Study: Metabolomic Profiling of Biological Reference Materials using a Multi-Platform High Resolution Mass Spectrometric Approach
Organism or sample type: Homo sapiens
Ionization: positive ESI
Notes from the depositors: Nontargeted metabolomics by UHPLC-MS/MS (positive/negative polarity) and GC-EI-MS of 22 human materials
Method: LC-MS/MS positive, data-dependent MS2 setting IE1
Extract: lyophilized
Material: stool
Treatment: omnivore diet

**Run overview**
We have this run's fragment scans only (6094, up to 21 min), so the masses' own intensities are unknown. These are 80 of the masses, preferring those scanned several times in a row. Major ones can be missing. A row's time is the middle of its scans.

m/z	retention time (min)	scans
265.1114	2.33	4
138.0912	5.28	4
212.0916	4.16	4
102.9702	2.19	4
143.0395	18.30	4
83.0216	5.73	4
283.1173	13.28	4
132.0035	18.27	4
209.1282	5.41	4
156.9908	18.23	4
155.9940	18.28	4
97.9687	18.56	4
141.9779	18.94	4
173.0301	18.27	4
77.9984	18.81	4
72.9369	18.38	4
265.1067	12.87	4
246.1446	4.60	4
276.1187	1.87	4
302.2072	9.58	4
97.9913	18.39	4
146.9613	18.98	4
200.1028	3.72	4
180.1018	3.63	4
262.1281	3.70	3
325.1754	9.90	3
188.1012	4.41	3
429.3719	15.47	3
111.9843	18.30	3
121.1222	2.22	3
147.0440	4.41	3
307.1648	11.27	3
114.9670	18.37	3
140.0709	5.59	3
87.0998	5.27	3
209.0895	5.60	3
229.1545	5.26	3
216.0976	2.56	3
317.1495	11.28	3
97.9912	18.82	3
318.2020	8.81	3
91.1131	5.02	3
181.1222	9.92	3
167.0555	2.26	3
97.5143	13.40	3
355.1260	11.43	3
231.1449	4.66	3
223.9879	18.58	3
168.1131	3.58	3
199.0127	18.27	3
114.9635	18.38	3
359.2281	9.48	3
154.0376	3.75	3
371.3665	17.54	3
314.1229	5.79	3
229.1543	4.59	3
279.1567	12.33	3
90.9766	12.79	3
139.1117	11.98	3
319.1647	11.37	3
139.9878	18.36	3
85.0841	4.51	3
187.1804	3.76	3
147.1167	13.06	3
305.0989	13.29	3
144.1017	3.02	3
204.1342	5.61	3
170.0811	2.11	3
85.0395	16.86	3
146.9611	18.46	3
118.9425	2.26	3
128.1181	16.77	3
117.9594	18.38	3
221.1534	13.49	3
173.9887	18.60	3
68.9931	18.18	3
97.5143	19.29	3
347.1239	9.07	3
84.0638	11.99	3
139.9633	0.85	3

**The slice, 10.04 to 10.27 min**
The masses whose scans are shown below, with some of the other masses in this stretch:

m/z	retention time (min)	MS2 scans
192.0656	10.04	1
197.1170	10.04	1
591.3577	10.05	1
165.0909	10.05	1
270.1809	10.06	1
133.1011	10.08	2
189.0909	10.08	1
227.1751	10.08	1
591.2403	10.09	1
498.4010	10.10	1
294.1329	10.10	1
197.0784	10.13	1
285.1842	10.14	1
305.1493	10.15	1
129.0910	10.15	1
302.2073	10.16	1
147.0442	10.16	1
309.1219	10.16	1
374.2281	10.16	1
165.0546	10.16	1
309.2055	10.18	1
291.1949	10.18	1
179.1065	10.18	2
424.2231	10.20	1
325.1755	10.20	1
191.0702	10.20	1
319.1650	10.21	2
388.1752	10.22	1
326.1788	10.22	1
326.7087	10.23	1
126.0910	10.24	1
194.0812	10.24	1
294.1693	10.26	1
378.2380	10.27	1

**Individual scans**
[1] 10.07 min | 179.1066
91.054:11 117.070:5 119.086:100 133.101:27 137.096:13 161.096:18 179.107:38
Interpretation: Composition C11H15O2+; not identified further.
Fragment ions: 91.054 C7H7+ (C4H8O2 lost) | 117.070 C9H9+ (C2H6O2 lost) | 119.086 C9H11+ (C2H4O2 lost) | 133.101 C10H13+ (CH2O2 lost) | 137.096 C9H13O+ (C2H2O lost) | 161.096 C11H13O+ (H2O lost) | 179.107 C11H15O2+ precursor

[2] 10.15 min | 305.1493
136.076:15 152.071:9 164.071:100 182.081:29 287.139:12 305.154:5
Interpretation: Composition C16H21N2O4+; not identified further. Likely class: Pyridines and derivatives.
Fragment ions: 136.076 C8H10NO+ | 152.071 C8H10NO2+ | 164.071 C9H10NO2+ | 182.081 C9H12NO3+ | 287.139 C16H19N2O3+ (H2O lost)

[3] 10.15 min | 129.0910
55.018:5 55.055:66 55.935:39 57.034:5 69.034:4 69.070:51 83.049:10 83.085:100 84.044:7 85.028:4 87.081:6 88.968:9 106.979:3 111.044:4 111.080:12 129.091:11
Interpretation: Ion C7H13O2+, likely [M+H]+ of C7H12O2; structure open. Likely class: Lactones.
Fragment ions: 55.018 C3H3O+ (C4H10O lost) | 55.055 C4H7+ (C3H6O2 lost) | 57.034 C3H5O+ (C4H8O lost) | 69.070 C5H9+ (C2H4O2 lost) | 83.049 C5H7O+ (C2H6O lost) | 83.085 C6H11+ (CH2O2 lost) | 87.081 C5H11O+ (C2H2O lost) | 111.080 C7H11O+ (H2O lost) | 129.091 C7H13O2+ precursor

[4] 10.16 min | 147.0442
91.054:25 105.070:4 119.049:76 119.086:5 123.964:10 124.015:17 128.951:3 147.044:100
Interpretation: Composition C9H7O2+; not identified further.
Fragment ions: 91.054 C7H7+ (C2O2 lost) | 119.049 C8H7O+ (CO lost) | 147.044 C9H7O2+ precursor

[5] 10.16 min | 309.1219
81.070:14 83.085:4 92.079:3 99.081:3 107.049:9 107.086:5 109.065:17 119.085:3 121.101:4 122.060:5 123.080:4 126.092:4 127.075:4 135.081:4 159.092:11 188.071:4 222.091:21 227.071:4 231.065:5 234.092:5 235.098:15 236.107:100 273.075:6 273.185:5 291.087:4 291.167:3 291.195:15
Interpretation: Level 3: C18H16N2O3 | [M+H]+ | 1-(4-hydroxyphenyl)-2,3,4,9-tetrahydro-1H-beta-carboline-3-carboxylic acid or isomer | O=C(O)C1Cc2c([nH]c3ccccc23)C(c2ccc(O)cc2)N1.
Fragment ions: 107.049 C7H7O+ | 122.060 C7H8NO+ | 159.092 C10H11N2+ | 188.071 C11H10NO2+ | 222.091 C15H12NO+ (C3H5NO2 lost) | 234.092 C16H12NO+ (C2H5NO2 lost) | 236.107 C16H14NO+ (C2H3NO2 lost)

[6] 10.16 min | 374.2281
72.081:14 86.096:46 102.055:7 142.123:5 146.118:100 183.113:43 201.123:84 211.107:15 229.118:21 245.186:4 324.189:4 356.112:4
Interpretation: Ion C17H32N3O6+, likely [M+H]+ of C17H31N3O6; structure open.
Fragment ions: 72.081 C4H10N+ | 86.096 C5H12N+ | 102.055 C4H8NO2+ | 142.123 C8H16NO+ | 146.118 C7H16NO2+ | 183.113 C9H15N2O2+ | 201.123 C9H17N2O3+ | 211.107 C10H15N2O3+ | 229.118 C10H17N2O4+

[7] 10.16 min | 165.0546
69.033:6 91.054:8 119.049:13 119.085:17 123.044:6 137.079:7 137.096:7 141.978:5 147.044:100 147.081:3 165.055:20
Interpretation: Composition C9H9O3+; not identified further.
Fragment ions: 69.033 C4H5O+ (C5H4O2 lost) | 91.054 C7H7+ (C2H2O3 lost) | 119.049 C8H7O+ (CH2O2 lost) | 123.044 C7H7O2+ (C2H2O lost) | 147.044 C9H7O2+ (H2O lost) | 165.055 C9H9O3+ precursor

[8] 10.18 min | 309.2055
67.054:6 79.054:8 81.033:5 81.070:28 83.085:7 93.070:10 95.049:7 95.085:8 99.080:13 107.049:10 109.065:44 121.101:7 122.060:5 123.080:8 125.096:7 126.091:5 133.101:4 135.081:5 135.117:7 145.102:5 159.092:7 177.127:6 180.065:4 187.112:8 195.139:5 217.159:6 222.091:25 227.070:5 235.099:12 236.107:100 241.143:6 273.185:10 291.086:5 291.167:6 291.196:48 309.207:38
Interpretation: Composition C18H29O4+; not identified further.
Fragment ions: 67.054 C5H7+ | 79.054 C6H7+ | 81.033 C5H5O+ | 81.070 C6H9+ | 83.085 C6H11+ | 93.070 C7H9+ | 95.049 C6H7O+ | 95.085 C7H11+ | 99.080 C6H11O+ | 107.049 C7H7O+ | 109.065 C7H9O+ | 121.101 C9H13+ | 123.080 C8H11O+ | 125.096 C8H13O+ | 133.101 C10H13+ | 135.081 C9H11O+ | 135.117 C10H15+ | 145.102 C11H13+ | 177.127 C12H17O+ | 195.139 C12H19O2+ | 217.159 C15H21O+ (C3H8O3 lost) | 241.143 C13H21O4+ (C5H8 lost) | 273.185 C18H25O2+ (2 H2O lost) | 291.196 C18H27O3+ (H2O lost) | 309.207 C18H29O4+ precursor

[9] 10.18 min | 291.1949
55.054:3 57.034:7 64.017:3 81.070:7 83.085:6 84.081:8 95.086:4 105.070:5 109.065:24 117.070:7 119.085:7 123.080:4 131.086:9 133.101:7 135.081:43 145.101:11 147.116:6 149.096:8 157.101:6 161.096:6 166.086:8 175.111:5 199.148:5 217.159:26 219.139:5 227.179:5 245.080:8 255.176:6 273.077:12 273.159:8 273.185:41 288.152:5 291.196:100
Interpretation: Level 4: C18H27O3+.
Fragment ions: 55.054 C4H7+ | 57.034 C3H5O+ | 81.070 C6H9+ | 83.085 C6H11+ | 95.086 C7H11+ | 105.070 C8H9+ | 109.065 C7H9O+ | 117.070 C9H9+ | 119.085 C9H11+ | 123.080 C8H11O+ | 131.086 C10H11+ | 133.101 C10H13+ | 135.081 C9H11O+ | 145.101 C11H13+ | 147.116 C11H15+ | 149.096 C10H13O+ | 157.101 C12H13+ | 161.096 C11H13O+ | 175.111 C12H15O+ | 199.148 C15H19+ (C3H8O3 lost) | 217.159 C15H21O+ (C3H6O2 lost) | 227.179 C17H23+ (CH2O2 + H2O lost) | 273.185 C18H25O2+ (H2O lost) | 291.196 C18H27O3+ precursor

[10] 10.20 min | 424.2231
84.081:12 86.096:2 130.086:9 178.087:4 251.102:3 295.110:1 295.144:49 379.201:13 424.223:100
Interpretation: Candidate ion formulas, none certain: C24H30N3O4+ 0.77. The first would be C24H29N3O4 as [M+H]+. Under C24H30N3O4+: peaks explained: 379.201 C23H27N2O3+, 295.144 C18H19N2O2+, 251.102 C12H15N2O4+, 178.087 C10H12NO2+, 130.086 C6H12NO2+, 86.096 C5H12N+, 84.081 C5H10N+. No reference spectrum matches.

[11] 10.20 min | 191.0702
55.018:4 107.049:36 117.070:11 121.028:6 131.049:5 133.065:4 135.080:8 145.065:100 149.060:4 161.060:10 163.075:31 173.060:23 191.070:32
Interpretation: Level 3: related to the [M+H-H2O]+ ion of 4-oxo-5-phenylpentanoic acid, O=C(O)CCC(=O)Cc1ccccc1, with +O (+15.9949 Da). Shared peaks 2, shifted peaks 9. Ion formula C11H11O3+. Probably an extra oxygen (hydroxylated or oxidized form); the site is not known. The link is tentative.
Fragment ions: 55.018 C3H3O+ | 107.049 C7H7O+ (C4H4O2 lost) | 117.070 C9H9+ (C2H2O3 lost) | 131.049 C9H7O+ (C2H4O2 lost) | 133.065 C9H9O+ (C2H2O2 lost) | 145.065 C10H9O+ (CH2O2 lost) | 149.060 C9H9O2+ (C2H2O lost) | 161.060 C10H9O2+ (CH2O lost) | 163.075 C10H11O2+ (CO lost) | 173.060 C11H9O2+ (H2O lost) | 191.070 C11H11O3+ precursor

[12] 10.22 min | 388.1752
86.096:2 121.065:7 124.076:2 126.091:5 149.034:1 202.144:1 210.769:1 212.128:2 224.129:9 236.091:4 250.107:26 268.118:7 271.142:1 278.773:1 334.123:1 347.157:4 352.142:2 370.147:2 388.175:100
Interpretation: Composition C21H26NO6+; not identified further.
Fragment ions: 86.096 C5H12N+ | 121.065 C8H9O+ | 124.076 C7H10NO+ | 126.091 C7H12NO+ | 202.144 C10H20NO3+ | 212.128 C11H18NO3+ | 224.129 C12H18NO3+ | 236.091 C12H14NO4+ | 250.107 C13H16NO4+ | 268.118 C13H18NO5+ | 388.175 C21H26NO6+ precursor

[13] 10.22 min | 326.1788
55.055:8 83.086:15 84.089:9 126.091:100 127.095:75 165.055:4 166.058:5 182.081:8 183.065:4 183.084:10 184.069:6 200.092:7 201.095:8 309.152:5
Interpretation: Fragments with one fitting formula: 126.091 C7H12NO+, 83.086 C6H11+, 55.055 C4H7+. No confident formula. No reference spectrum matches.

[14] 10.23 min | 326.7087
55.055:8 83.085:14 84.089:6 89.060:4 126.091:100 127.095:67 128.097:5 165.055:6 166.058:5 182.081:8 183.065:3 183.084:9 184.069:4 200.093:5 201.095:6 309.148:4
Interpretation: Fragments with one fitting formula: 126.091 C7H12NO+, 83.085 C6H11+, 55.055 C4H7+. No confident formula. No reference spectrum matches.

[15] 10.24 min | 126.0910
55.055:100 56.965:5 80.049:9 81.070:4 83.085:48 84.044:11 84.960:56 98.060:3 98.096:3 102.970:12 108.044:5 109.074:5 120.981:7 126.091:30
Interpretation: Ion C7H12NO+, likely [M+H]+ of C7H11NO; structure open. Likely class: Organonitrogen compounds.
Structure candidates for C7H11NO [M+H]+, most likely first: cyclohexyl isocyanate, O=C=NC1CCCCC1, p=0.36 | 3-isocyanatohex-1-ene, C=CC(CCC)N=C=O, p=0.07 | 1-isocyanatohex-3-ene, CCC=CCCN=C=O, p=0.06 | something else, p=0.51
Fragment ions: 55.055 C4H7+ (C3H5NO lost) | 80.049 C5H6N+ (C2H6O lost) | 83.085 C6H11+ (HNCO lost) | 84.044 C4H6NO+ (C3H6 lost) | 126.091 C7H12NO+ precursor

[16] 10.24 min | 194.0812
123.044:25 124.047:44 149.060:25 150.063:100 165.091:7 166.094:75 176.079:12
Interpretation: Neutral losses: CH3NO to 149.060. Fragments with one fitting formula: 123.044 C7H7O2+. No confident formula. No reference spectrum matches.

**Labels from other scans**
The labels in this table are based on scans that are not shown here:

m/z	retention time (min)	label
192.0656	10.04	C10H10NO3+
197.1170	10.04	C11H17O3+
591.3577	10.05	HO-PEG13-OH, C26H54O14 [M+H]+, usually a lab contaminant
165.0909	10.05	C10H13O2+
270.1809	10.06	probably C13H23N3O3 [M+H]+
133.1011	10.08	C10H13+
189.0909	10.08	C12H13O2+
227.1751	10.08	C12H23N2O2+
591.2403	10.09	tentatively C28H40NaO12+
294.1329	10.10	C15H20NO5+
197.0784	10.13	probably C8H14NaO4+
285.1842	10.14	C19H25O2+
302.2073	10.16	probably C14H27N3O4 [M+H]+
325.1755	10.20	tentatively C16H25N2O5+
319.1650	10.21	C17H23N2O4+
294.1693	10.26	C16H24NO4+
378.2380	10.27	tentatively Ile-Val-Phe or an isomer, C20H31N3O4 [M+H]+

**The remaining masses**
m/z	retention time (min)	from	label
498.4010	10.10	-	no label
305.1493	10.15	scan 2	C16H21N2O4+
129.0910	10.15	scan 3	probably C7H12O2 [M+H]+
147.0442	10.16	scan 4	C9H7O2+
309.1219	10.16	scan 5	tentatively 1-(4-hydroxyphenyl)-2,3,4,9-tetrahydro-1H-beta-carboline-3-carboxylic acid or an isomer, C18H16N2O3 [M+H]+
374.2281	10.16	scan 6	probably C17H31N3O6 [M+H]+
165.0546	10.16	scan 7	C9H9O3+
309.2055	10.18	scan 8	C18H29O4+
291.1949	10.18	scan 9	C18H27O3+
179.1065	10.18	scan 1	C11H15O2+
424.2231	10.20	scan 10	no label
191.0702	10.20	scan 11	C11H11O3+
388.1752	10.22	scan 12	C21H26NO6+
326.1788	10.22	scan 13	no label
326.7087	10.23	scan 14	no label
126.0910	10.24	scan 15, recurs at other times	probably C7H11NO [M+H]+ (perhaps background, or a peak's tail)
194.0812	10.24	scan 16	no label